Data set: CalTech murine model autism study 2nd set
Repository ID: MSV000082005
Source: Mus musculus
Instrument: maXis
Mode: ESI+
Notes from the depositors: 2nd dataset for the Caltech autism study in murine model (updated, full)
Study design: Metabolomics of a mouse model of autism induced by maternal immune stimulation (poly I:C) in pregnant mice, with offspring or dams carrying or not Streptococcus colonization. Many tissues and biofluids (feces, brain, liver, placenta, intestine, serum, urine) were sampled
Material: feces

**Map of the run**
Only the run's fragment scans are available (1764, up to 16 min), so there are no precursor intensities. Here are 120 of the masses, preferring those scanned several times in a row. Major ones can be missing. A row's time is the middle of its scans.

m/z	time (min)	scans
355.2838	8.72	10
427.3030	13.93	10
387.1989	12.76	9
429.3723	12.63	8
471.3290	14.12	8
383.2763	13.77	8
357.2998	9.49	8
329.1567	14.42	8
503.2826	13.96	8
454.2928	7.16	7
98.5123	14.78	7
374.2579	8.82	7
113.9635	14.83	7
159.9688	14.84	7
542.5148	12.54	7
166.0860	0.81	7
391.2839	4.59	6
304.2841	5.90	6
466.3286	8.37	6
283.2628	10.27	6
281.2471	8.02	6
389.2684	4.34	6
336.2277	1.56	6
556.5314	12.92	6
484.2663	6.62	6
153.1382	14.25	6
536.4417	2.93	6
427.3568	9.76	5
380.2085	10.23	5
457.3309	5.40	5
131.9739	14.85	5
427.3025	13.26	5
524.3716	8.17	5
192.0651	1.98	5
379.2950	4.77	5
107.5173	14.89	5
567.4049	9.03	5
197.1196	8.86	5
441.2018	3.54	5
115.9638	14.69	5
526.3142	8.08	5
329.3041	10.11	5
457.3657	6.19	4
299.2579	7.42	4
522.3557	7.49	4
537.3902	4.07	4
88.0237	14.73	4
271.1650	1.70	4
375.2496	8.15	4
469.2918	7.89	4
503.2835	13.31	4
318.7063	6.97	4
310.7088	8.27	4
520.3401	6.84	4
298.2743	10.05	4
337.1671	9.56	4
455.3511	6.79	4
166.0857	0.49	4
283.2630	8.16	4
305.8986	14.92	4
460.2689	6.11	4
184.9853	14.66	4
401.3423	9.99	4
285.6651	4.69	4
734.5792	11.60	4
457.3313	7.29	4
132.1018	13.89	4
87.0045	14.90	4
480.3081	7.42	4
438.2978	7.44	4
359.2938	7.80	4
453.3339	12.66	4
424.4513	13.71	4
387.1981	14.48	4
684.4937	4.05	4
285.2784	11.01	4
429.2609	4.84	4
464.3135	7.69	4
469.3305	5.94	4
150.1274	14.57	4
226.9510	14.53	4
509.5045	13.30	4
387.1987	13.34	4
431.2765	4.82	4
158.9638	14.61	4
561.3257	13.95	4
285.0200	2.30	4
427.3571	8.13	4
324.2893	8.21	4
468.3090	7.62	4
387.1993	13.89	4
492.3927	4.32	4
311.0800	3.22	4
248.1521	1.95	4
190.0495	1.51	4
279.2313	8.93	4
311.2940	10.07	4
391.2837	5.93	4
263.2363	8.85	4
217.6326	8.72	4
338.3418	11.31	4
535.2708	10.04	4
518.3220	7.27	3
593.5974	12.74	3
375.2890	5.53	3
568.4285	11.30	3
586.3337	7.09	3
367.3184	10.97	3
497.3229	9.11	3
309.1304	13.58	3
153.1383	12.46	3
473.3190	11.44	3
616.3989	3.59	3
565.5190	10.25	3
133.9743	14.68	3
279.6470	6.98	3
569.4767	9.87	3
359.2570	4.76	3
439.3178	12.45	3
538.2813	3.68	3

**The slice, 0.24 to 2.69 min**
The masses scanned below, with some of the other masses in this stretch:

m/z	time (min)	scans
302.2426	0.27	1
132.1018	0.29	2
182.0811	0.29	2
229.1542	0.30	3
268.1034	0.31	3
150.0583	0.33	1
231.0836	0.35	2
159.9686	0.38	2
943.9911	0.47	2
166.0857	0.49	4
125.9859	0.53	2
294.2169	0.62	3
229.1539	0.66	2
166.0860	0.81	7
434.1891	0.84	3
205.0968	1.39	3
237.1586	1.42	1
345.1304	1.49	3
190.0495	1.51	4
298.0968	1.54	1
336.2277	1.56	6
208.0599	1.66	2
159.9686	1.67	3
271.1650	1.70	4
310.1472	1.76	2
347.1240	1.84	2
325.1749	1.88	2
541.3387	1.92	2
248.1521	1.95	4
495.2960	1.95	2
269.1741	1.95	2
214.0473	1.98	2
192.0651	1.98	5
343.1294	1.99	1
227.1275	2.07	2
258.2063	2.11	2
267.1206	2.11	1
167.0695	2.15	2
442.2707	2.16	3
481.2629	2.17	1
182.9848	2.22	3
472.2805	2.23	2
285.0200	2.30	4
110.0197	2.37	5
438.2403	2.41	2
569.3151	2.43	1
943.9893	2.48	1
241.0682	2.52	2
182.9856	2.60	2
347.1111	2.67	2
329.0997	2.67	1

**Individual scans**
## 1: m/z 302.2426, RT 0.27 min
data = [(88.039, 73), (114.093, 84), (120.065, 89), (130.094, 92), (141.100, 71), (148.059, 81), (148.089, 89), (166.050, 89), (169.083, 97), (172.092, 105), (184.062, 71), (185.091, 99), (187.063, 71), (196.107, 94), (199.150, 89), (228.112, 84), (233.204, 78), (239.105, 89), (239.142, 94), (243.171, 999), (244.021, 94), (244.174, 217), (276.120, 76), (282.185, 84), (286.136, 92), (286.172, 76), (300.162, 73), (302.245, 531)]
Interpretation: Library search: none. No confident formula. Losses from the precursor: C3H9N to 243.171. Fragments with one fitting formula: 120.065 C4H10NO3+, 88.039 C3H6NO2+.

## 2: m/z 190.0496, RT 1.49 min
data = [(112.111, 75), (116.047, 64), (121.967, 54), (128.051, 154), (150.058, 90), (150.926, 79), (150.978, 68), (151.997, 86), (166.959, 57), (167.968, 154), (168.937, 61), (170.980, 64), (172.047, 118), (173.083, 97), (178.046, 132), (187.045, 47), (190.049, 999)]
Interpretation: C10H8NO3+; most likely C10H7NO3 as [M+H]+. No structure assigned.

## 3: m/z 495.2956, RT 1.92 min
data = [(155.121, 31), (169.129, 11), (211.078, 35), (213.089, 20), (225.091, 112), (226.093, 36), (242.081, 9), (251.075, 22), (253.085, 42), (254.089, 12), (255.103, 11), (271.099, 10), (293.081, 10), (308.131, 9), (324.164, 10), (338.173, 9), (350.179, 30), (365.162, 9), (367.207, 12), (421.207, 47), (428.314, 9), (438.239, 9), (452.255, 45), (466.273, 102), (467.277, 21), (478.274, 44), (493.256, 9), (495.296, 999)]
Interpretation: C28H39N4O4+; most likely C28H38N4O4 as [M+H]+. No structure assigned.
Structure candidates for C28H38N4O4 [M+H]+, most likely first: O=C1CC2NCCCNCCCCN(CCCN1)C(=O)CCc1ccc(O)c(c1)Oc1ccc2cc1 (in silico), p=0.08; O=C1CC2NCCCNCCCCN(CCCN1)C(=O)C(Cc1ccc(O)cc1)c1cc2ccc1O (in silico), p=0.03; other, p=0.89
Peaks: 213.089 = C12H11N3O+•; 225.091 = C15H13O2+; 242.081 = C14H12NO3+; 255.103 = C16H15O3+; 271.099 = C17H11N4+; 293.081 = C18H13O4+; 350.179 = C25H22N2+•; 365.162 = C20H21N4O3+; 438.239 = C25H32N3O4+ loss of C3H7N; 452.255 = C26H34N3O4+ loss of C2H5N; 466.273 = C27H36N3O4+ loss of CH3N; 478.274 = C28H36N3O4+ loss of NH3; 495.296 = C28H39N4O4+ (precursor)

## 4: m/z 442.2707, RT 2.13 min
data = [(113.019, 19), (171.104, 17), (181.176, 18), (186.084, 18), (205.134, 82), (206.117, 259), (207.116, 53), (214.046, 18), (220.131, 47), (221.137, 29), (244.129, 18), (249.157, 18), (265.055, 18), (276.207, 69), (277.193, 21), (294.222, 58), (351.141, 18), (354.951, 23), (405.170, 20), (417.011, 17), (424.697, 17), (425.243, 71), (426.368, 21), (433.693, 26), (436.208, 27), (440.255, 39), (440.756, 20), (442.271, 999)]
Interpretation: Tentative composition C25H36N3O4+.
Peaks: 205.134 = C12H17N2O+; 206.117 = C12H16NO2+; 207.116 = C16H15+; 244.129 = C10H18N3O4+; 276.207 = C16H26N3O+; 294.222 = C21H28N+; 425.243 = C25H33N2O4+ loss of NH3; 442.271 = C25H36N3O4+ (precursor)

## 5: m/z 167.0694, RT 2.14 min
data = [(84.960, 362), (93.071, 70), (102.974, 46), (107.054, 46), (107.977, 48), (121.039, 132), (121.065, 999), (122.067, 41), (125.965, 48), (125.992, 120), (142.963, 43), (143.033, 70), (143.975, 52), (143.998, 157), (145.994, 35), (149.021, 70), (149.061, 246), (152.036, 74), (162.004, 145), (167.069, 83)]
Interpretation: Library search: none. No confident formula. Losses from the precursor: CH2O2 to 121.065. Fragments with one fitting formula: 93.071 C7H9+.

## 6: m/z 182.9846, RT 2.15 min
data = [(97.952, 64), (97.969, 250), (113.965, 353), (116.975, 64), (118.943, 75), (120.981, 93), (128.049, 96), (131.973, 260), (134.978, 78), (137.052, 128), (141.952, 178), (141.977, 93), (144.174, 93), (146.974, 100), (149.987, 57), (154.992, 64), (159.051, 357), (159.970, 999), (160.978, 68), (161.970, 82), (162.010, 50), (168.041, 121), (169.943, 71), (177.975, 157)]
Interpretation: Reads as inorganic or metal-containing ion.

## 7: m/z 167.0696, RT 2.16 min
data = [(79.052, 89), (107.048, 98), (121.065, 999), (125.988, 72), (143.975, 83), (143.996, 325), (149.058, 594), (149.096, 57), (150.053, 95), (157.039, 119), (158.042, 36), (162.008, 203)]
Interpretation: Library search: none. No confident formula. Losses from the precursor: H2O to 149.058, CH2O2 to 121.065.

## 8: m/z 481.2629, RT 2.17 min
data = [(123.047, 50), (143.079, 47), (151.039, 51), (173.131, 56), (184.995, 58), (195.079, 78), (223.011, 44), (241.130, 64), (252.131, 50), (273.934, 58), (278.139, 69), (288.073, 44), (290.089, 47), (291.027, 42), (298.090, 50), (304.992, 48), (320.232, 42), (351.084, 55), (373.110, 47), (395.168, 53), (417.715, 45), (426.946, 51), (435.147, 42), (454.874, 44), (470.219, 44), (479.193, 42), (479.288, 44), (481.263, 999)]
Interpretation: Tentative composition C20H42NaO11+. Another ion of the same compound would help confirm this.

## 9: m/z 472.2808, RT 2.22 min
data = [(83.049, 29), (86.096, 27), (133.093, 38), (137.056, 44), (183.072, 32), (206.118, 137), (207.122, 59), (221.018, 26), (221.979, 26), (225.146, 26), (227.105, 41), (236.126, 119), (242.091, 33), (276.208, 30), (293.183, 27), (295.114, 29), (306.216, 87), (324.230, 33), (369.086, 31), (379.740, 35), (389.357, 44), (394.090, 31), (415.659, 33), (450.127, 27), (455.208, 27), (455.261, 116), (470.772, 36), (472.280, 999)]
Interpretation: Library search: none. No confident formula. Fragments with one fitting formula: 86.096 C5H12N+. Often a marker: 86.096 (leucine or isoleucine immonium); isomers are possible.

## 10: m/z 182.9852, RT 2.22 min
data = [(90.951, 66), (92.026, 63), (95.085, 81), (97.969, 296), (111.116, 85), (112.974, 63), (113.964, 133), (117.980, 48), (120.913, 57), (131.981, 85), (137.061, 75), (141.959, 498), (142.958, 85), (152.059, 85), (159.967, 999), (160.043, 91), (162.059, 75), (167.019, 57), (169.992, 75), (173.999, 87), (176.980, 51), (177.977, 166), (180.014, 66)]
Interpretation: Reads as inorganic or metal-containing ion.

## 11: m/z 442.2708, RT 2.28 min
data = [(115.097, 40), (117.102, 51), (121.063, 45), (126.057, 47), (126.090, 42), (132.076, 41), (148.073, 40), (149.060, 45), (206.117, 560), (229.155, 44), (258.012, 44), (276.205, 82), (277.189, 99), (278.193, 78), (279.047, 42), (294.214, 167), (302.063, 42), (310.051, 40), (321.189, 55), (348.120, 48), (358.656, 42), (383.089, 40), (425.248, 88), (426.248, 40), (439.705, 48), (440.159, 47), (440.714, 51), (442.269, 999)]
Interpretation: Tentative composition C25H36N3O4+. This scan alone may not settle the call.
Peaks: 117.102 = C5H13N2O+; 148.073 = C4H10N3O3+; 149.060 = C9H9O2+; 206.117 = C12H16NO2+; 229.155 = C11H21N2O3+; 442.269 = C25H36N3O4+ (precursor)

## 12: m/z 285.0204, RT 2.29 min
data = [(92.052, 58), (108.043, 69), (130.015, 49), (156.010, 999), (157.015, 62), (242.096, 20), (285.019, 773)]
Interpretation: [M+H]+ of C10H9ClN4O2S; best candidate, uncertain: Sulfachloropyridazine, Nc1ccc(S(=O)(=O)Nc2ccc(Cl)nn2)cc1. Likely class: Benzene and substituted derivatives.
Structure candidates for C10H9ClN4O2S [M+H]+, most likely first: Sulfachloropyridazine, Nc1ccc(S(=O)(=O)Nc2ccc(Cl)nn2)cc1, p=0.63; Sulfaclozine, Nc1ccc(S(=O)(=O)Nc2cncc(Cl)n2)cc1, p=0.04; other, p=0.33
Peaks: 156.010 = C4H4N4OS+•; 285.019 = C10H10ClN4O2S+ (precursor)

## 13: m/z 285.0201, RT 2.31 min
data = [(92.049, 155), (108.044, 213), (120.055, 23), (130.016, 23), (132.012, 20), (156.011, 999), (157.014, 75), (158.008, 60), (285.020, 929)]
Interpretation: [M+H]+ of C10H9ClN4O2S; best candidate, uncertain: Sulfachloropyridazine, Nc1ccc(S(=O)(=O)Nc2ccc(Cl)nn2)cc1. Likely class: Benzene and substituted derivatives.
Structure candidates for C10H9ClN4O2S [M+H]+, most likely first: Sulfachloropyridazine, Nc1ccc(S(=O)(=O)Nc2ccc(Cl)nn2)cc1, p=0.65; Sulfaclozine, Nc1ccc(S(=O)(=O)Nc2cncc(Cl)n2)cc1, p=0.04; other, p=0.31
Peaks: 92.049 = C6H6N+; 108.044 = C6H6NO+; 156.011 = C6H6NO2S+; 285.020 = C10H10ClN4O2S+ (precursor)

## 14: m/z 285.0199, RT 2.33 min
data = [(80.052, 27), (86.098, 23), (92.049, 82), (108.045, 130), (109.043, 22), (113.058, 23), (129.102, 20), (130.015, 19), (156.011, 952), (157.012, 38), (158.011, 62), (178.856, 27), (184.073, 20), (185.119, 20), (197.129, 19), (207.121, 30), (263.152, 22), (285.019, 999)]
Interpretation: [M+H]+ of C10H9ClN4O2S; best candidate, uncertain: Sulfachloropyridazine, Nc1ccc(S(=O)(=O)Nc2ccc(Cl)nn2)cc1. Likely class: Benzene and substituted derivatives.
Structure candidates for C10H9ClN4O2S [M+H]+, most likely first: Sulfachloropyridazine, Nc1ccc(S(=O)(=O)Nc2ccc(Cl)nn2)cc1, p=0.63; Sulfaclozine, Nc1ccc(S(=O)(=O)Nc2cncc(Cl)n2)cc1, p=0.04; other, p=0.33
Peaks: 92.049 = C6H6N+; 108.045 = C6H6NO+; 158.011 = C5H5ClN3O+; 285.019 = C10H10ClN4O2S+ (precursor)

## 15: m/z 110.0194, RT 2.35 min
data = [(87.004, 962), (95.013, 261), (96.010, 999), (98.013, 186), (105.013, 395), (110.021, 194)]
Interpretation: Reads as inorganic or metal-containing ion. This scan alone may not settle the call.

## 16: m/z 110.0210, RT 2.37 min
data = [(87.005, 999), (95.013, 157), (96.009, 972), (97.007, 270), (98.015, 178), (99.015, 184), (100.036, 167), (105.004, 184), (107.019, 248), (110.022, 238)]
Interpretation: Reads as inorganic or metal-containing ion. This scan alone may not settle the call.

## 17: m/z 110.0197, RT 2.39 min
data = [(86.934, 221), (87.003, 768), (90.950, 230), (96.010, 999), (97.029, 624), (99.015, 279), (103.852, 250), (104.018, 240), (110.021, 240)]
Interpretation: Reads as inorganic or metal-containing ion. This scan alone may not settle the call.

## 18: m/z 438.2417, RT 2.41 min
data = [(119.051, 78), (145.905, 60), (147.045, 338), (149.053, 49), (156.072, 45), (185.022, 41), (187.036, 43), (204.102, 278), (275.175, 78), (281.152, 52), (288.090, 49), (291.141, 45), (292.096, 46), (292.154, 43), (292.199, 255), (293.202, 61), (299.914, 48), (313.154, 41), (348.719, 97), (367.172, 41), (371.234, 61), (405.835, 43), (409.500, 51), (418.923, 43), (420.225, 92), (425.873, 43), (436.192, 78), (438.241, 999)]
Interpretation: Likely Dicoumaroyl Spermidine, O=C(C=Cc1ccc(O)cc1)NCCCCNCCCNC(=O)C=Cc1ccc(O)cc1 or a close isomer (C25H31N3O4, [M+H]+).

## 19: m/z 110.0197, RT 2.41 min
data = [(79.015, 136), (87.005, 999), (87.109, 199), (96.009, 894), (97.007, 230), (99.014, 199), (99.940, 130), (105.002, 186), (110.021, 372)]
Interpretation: Reads as inorganic or metal-containing ion.

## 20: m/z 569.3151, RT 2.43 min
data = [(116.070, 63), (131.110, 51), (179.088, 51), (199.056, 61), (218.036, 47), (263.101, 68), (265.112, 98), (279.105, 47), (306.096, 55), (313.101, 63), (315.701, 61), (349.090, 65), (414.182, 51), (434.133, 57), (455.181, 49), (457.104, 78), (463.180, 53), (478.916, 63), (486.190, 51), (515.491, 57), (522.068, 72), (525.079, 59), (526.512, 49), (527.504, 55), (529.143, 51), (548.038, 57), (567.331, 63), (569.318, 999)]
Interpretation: Tentative composition C24H50NaO13+. Another ion of the same compound would help confirm this.

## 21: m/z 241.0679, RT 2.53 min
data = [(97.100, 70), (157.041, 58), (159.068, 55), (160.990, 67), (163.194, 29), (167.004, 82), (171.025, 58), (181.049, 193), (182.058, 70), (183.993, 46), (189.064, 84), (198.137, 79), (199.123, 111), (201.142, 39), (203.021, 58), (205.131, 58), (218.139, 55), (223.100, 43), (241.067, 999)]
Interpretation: [M+Na]+ of C9H14O6; a weak lead is triacetin, CC(=O)OCC(COC(C)=O)OC(C)=O or something close to it.

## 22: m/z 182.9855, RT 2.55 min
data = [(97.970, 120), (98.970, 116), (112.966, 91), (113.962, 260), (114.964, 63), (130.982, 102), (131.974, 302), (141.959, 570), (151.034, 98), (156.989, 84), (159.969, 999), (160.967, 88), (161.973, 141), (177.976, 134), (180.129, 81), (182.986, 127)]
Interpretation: Reads as inorganic or metal-containing ion.

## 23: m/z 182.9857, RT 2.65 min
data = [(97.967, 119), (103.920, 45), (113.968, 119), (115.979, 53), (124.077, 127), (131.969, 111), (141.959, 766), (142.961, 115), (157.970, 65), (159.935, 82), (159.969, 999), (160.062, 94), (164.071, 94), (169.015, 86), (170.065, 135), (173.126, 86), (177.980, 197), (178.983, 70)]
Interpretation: Reads as inorganic or metal-containing ion.

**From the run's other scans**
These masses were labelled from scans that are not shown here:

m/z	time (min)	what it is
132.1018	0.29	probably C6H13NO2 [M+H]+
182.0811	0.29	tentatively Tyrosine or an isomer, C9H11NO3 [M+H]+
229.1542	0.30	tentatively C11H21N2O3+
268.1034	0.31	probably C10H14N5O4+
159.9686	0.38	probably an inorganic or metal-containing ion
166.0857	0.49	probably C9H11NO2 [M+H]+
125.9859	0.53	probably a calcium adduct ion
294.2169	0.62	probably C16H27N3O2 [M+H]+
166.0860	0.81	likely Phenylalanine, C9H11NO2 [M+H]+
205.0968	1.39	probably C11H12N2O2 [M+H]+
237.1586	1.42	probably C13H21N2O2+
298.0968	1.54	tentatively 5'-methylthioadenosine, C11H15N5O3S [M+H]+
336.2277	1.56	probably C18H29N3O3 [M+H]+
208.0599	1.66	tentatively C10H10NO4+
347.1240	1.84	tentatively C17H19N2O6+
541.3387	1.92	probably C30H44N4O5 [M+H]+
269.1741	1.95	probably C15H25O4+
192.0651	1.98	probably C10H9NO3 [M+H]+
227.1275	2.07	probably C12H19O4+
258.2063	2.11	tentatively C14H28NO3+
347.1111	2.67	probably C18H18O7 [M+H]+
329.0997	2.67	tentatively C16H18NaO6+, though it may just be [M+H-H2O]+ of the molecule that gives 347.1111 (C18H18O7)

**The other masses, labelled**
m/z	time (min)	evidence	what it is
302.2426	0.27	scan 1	not assigned
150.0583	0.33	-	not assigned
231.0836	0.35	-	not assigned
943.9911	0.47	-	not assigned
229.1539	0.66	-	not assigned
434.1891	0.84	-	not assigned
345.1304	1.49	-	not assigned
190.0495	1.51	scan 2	probably C10H7NO3 [M+H]+
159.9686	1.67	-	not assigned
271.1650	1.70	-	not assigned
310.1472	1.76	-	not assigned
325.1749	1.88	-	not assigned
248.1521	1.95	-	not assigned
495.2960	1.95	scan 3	probably C28H38N4O4 [M+H]+
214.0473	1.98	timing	probably [M+Na]+ of the molecule that gives 192.0651 (C10H9NO3)
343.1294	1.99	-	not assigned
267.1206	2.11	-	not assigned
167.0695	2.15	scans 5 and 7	not assigned
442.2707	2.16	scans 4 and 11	tentatively C25H36N3O4+
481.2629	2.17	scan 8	tentatively C20H42NaO11+
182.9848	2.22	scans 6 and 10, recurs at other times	probably an inorganic or metal-containing ion (perhaps background, or a peak's tail)
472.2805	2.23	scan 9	not assigned
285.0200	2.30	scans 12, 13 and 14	tentatively Sulfachloropyridazine, C10H9ClN4O2S [M+H]+, often an added standard
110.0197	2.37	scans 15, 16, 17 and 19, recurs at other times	probably an inorganic or metal-containing ion (perhaps background, or a peak's tail)
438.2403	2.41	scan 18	likely Dicoumaroyl Spermidine or an isomer, C25H31N3O4 [M+H]+
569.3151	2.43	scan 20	tentatively C24H50NaO13+
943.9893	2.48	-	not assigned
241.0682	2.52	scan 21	tentatively triacetin or an isomer, C9H14O6 [M+Na]+
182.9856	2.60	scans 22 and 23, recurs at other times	probably an inorganic or metal-containing ion (perhaps background, or a peak's tail)

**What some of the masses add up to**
- At 1.98 min, 2 masses probably come from one molecule, C10H9NO3: 192.0651 [M+H]+ and 214.0473 [M+Na]+.